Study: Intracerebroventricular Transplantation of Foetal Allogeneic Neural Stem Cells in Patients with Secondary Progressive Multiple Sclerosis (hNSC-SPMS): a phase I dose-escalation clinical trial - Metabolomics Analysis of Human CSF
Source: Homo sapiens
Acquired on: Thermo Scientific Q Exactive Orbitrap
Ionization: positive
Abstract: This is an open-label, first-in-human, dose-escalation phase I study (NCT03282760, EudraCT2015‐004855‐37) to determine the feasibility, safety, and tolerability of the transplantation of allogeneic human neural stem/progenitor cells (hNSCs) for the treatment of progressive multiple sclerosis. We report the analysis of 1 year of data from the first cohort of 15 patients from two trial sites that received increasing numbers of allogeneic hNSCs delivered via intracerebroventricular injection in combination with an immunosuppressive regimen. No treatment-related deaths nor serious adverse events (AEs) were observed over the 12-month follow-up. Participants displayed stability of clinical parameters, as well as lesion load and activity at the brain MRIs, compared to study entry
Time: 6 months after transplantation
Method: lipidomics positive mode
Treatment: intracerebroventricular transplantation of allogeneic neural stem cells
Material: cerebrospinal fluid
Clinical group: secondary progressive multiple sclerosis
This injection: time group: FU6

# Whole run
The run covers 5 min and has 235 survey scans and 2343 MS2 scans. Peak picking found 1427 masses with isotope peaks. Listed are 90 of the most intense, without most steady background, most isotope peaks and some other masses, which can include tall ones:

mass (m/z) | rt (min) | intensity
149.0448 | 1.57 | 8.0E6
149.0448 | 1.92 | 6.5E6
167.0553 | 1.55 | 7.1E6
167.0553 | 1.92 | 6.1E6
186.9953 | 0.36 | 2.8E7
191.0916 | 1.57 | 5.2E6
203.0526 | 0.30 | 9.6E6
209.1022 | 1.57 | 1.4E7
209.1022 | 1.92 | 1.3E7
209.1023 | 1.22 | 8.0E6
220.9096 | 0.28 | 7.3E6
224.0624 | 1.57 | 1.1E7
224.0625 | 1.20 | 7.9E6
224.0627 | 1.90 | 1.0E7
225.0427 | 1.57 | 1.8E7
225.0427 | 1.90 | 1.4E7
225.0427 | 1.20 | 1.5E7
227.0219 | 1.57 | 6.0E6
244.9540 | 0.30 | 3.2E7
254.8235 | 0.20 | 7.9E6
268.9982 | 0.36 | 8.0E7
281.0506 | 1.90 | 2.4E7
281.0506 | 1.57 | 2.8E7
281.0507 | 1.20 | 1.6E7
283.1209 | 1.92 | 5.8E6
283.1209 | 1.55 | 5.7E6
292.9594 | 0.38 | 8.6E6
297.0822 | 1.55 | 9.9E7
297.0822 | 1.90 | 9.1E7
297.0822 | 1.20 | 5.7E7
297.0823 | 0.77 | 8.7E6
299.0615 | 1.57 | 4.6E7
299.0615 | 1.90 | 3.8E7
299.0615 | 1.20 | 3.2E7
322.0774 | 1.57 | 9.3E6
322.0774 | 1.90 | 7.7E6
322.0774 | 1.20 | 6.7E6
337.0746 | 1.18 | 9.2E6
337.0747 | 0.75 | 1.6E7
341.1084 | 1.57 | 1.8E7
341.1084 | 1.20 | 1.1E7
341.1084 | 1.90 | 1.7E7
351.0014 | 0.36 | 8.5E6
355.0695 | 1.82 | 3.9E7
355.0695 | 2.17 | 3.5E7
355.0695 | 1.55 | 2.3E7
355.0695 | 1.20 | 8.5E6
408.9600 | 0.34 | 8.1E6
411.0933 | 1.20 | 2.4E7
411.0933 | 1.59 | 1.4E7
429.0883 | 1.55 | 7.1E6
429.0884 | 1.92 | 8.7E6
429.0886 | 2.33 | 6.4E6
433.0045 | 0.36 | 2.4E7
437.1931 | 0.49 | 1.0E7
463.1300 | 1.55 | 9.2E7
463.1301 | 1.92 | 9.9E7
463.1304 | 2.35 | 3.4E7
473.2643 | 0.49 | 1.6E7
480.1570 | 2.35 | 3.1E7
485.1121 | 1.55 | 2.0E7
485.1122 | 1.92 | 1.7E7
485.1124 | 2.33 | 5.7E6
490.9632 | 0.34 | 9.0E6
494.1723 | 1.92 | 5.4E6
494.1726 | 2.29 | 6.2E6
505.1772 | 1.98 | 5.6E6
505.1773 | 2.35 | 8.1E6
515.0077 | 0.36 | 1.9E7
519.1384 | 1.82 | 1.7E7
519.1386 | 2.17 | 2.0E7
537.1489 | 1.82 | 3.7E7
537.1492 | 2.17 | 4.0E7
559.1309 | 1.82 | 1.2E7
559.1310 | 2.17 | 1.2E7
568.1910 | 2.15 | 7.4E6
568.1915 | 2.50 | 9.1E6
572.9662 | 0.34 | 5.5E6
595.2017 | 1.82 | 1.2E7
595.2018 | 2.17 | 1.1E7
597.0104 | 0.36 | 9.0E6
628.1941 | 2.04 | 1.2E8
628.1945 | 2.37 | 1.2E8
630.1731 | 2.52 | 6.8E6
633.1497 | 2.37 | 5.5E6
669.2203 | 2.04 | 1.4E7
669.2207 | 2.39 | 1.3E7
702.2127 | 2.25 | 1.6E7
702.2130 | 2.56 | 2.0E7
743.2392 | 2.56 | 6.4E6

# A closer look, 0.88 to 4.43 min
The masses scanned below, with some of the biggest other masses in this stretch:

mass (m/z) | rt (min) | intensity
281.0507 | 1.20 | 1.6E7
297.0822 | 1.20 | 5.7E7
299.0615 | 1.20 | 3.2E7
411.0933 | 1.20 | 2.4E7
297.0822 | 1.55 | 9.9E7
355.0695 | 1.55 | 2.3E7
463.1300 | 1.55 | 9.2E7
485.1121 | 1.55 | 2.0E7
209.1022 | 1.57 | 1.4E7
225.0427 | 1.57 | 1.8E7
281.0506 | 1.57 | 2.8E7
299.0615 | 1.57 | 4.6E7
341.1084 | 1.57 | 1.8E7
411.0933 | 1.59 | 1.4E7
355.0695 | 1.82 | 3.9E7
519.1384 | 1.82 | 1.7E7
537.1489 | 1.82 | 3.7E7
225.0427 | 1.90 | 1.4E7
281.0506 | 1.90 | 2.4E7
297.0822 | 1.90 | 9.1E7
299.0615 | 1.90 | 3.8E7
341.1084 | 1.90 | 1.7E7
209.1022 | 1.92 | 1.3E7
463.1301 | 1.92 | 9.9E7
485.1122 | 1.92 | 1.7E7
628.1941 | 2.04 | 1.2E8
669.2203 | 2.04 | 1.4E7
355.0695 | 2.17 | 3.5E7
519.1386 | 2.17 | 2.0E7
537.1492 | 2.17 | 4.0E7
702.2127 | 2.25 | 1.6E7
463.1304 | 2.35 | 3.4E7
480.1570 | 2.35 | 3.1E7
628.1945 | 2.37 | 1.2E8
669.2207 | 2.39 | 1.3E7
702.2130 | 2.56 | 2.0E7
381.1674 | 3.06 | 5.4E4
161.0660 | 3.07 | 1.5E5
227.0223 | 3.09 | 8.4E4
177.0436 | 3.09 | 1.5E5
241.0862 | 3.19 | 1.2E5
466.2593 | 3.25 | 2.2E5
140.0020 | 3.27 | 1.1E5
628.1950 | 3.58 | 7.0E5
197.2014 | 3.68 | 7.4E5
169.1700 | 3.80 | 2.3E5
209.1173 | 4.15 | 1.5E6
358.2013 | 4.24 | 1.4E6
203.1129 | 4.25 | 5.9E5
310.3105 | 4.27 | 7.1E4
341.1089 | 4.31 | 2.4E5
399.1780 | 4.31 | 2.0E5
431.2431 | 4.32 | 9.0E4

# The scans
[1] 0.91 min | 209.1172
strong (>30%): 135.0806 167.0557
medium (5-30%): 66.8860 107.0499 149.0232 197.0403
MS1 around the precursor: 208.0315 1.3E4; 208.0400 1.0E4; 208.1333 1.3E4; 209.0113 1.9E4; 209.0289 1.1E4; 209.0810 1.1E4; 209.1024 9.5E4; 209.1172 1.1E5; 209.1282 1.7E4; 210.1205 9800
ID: Ion formula C12H17O3+; adduct and structure open. May be an in-source fragment. Some main peaks are unassigned, so the spectrum may be mixed. The spectrum may be mixed.

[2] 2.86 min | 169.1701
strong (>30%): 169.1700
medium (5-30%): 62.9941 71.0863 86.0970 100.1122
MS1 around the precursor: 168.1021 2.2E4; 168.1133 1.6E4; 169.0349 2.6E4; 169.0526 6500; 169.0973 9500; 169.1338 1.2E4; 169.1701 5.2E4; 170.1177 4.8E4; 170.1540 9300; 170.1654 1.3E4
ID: Ion formula C10H21N2+; adduct and structure open.
Assigned peaks:
- 71.0863 = C5H11+ (loss of C5H10N2)
- 86.0970 = C5H12N+ (loss of C5H9N)
- 100.1122 = C6H14N+ (loss of C4H7N)
- 169.1700 = precursor

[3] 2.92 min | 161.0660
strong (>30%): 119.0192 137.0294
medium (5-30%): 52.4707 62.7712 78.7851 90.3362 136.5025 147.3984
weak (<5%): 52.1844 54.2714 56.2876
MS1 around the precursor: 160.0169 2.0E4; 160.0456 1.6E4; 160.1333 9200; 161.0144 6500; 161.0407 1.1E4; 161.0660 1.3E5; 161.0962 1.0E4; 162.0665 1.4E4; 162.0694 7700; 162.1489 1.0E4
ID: Probably not a sample metabolite as such: magnesium adduct ion, MgC5H13O4+.

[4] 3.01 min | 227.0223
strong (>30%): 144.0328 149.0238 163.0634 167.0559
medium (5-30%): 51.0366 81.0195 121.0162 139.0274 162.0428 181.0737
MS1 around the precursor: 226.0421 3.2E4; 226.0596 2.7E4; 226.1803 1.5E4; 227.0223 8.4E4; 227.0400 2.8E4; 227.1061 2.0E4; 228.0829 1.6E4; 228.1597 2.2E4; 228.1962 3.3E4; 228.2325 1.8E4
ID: Reads as siloxane background ion. This scan alone may not settle the call. The spectrum may be mixed.

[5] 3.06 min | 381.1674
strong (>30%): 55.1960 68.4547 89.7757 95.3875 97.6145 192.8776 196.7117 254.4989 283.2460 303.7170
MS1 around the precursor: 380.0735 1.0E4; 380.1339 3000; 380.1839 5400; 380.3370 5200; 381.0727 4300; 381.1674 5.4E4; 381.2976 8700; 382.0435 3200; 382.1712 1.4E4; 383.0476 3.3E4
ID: Ion formula C21H26NaO5+; adduct and structure open. Another ion of the same compound would help confirm this. Some main peaks are unassigned, so the spectrum may be mixed.

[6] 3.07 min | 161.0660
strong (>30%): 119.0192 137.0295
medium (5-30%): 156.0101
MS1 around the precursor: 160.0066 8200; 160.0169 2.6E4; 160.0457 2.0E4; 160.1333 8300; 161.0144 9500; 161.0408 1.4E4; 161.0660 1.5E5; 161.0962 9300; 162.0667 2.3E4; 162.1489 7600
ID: Probably not a sample metabolite as such: magnesium adduct ion, MgC5H13O4+. This scan alone may not settle the call.

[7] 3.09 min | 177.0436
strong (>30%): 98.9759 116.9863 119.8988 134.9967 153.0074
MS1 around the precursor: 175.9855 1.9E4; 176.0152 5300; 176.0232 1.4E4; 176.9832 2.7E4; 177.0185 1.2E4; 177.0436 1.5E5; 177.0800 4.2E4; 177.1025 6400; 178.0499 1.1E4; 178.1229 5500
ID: Probably not a sample metabolite as such: calcium adduct ion, CaC5H13O4+.

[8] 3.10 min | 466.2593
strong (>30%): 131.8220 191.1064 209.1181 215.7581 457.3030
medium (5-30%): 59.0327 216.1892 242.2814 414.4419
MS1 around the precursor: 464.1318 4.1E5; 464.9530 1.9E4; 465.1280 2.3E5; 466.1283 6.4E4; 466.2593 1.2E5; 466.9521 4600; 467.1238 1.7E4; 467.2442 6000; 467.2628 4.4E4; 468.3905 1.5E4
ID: Tentative composition C28H36NO5+. Some main peaks are unassigned, so the spectrum may be mixed.

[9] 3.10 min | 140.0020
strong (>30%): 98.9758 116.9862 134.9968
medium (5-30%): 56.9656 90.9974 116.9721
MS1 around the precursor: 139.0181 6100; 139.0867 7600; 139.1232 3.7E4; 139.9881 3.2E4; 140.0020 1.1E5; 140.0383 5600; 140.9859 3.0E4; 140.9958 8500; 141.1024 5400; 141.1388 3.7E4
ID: Reads as inorganic or metal-containing ion.

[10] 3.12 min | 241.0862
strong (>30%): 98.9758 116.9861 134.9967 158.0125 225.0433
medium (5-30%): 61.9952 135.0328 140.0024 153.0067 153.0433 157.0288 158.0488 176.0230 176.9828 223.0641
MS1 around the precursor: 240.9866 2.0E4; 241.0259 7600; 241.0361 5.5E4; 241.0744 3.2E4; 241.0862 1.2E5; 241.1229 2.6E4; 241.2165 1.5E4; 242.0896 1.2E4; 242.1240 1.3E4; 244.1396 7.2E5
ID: Probably not a sample metabolite as such: calcium adduct ion, CaC9H17N2O3+. The spectrum may be mixed.

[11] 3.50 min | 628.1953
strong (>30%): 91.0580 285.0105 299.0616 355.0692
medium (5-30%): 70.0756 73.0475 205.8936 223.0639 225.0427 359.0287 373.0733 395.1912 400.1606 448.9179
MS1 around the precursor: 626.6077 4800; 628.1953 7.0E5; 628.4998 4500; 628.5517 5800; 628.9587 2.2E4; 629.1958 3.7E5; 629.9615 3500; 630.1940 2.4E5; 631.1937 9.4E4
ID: Reads as siloxane background ion.

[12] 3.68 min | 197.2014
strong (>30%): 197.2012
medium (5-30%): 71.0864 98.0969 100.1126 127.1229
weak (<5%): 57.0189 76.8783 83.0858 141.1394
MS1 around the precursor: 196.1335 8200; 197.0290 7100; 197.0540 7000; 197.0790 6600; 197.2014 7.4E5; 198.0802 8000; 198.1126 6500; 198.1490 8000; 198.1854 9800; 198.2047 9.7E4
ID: Ion formula C12H25N2+; adduct and structure open.
Assigned peaks:
- 71.0864 = C5H11+ (loss of C7H14N2)
- 83.0858 = C6H11+ (loss of C6H14N2)
- 98.0969 = C6H12N+ (loss of C6H13N)
- 100.1126 = C6H14N+ (loss of C6H11N)
- 127.1229 = C7H15N2+ (loss of C5H10)
- 141.1394 = C8H17N2+ (loss of C4H8)
- 197.2012 = precursor

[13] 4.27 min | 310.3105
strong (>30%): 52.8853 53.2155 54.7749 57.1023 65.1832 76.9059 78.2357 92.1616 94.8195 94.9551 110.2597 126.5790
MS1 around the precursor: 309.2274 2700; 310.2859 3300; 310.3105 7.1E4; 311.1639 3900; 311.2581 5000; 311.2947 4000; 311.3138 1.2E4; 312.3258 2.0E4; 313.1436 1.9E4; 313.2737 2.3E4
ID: Ion formula C20H40NO+; adduct and structure open. This scan alone may not settle the call. Some main peaks are unassigned, so the spectrum may be mixed.

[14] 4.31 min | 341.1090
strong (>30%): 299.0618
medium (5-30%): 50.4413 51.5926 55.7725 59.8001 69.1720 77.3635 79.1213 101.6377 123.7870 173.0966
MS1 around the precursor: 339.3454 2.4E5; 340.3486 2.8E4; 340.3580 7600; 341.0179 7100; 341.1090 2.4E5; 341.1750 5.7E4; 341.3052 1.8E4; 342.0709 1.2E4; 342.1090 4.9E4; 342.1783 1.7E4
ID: Reads as siloxane background ion.

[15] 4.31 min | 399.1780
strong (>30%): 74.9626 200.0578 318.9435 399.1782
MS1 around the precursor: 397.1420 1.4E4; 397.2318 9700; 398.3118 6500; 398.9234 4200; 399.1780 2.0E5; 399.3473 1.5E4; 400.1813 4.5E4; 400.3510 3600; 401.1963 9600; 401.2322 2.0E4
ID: Ion formula C21H28NaO6+; adduct and structure open. Another ion of the same compound would help confirm this.

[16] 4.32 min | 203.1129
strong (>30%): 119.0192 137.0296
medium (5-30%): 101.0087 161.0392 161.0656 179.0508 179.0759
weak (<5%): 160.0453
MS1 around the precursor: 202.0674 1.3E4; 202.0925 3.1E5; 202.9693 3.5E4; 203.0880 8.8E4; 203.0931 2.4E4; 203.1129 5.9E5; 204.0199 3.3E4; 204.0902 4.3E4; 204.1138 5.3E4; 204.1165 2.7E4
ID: Probably not a sample metabolite as such: magnesium adduct ion, MgC8H19O4+.

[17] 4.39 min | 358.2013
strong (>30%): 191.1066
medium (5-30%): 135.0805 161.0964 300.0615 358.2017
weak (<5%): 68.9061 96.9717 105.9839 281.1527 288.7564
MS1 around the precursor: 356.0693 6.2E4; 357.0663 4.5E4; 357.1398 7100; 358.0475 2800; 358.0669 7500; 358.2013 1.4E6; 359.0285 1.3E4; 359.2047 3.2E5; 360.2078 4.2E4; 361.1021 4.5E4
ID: [M+NH4]+ of C21H24O4, probably Bisphenol A diglycidyl ether, CC(C)(c1ccc(OCC2CO2)cc1)c1ccc(OCC2CO2)cc1.
Assigned peaks:
- 135.0805 = C9H11O+
- 161.0964 = C11H13O+ (loss of C10H15NO3)
- 191.1066 = C12H15O2+ (piece *C(C)(C)c1ccc(OCC2CO2)cc1)
- 358.2017 = precursor
Possible structures for C21H24O4 [M+NH4]+ (probability):
- 0.88 Bisphenol A diglycidyl ether, CC(C)(c1ccc(OCC2CO2)cc1)c1ccc(OCC2CO2)cc1
- 0.12 none of these

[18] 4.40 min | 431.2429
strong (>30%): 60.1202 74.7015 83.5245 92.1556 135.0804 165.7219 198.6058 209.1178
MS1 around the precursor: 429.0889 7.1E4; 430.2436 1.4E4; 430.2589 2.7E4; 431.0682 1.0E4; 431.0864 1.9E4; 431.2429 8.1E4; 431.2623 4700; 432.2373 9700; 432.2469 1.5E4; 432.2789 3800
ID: Tentative composition C25H35O6+. Some main peaks are unassigned, so the spectrum may be mixed.

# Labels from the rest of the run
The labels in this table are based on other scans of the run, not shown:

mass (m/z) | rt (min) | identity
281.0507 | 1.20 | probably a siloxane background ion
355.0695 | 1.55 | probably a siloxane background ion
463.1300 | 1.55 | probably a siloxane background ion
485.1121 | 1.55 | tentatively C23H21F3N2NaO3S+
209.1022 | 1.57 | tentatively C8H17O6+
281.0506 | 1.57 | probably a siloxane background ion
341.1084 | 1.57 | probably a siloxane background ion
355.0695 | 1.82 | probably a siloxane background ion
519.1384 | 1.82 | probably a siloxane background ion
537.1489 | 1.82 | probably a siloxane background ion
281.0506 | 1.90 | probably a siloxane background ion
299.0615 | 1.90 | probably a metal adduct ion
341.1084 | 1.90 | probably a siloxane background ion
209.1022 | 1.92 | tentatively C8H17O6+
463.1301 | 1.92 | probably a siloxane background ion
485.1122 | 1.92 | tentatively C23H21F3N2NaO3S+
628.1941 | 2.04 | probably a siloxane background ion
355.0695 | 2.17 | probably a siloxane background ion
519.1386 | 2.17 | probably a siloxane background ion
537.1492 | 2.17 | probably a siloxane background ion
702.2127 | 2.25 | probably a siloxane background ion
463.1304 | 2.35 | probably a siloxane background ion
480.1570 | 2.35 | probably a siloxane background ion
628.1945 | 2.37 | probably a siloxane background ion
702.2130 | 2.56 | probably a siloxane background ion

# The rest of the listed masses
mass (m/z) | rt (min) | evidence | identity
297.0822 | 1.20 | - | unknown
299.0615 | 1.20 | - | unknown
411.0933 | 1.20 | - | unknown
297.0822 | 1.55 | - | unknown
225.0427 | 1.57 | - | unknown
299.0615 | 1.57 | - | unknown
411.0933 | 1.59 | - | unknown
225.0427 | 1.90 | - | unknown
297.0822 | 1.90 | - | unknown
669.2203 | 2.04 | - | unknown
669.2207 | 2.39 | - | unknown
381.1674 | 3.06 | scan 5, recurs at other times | probably C21H26NaO5+ (the spectrum may be mixed) (perhaps background, or a peak's tail)
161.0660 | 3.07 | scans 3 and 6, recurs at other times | probably a magnesium adduct ion (perhaps background, or a peak's tail)
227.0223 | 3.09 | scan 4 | probably a siloxane background ion
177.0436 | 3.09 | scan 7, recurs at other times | probably a calcium adduct ion (perhaps background, or a peak's tail)
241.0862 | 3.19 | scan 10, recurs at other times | probably a calcium adduct ion (perhaps background, or a peak's tail)
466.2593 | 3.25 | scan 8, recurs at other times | tentatively C28H36NO5+ (the spectrum may be mixed) (perhaps background, or a peak's tail)
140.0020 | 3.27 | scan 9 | probably an inorganic or metal-containing ion
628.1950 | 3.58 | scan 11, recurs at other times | probably a siloxane background ion (perhaps background, or a peak's tail)
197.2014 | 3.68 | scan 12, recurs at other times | C12H25N2+ (perhaps background, or a peak's tail)
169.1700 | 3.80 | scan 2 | C10H21N2+
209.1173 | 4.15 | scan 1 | probably C12H17O3+ (the spectrum may be mixed)
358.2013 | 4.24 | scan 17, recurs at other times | likely Bisphenol A diglycidyl ether, C21H24O4 [M+NH4]+, usually a lab contaminant (perhaps background, or a peak's tail)
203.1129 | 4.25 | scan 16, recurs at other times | probably a magnesium adduct ion (perhaps background, or a peak's tail)
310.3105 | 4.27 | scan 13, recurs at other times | probably C20H40NO+ (the spectrum may be mixed) (perhaps background, or a peak's tail)
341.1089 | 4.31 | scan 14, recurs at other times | probably a siloxane background ion (perhaps background, or a peak's tail)
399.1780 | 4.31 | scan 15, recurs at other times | probably C21H28NaO6+ (perhaps background, or a peak's tail)
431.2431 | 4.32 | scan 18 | tentatively C25H35O6+ (the spectrum may be mixed)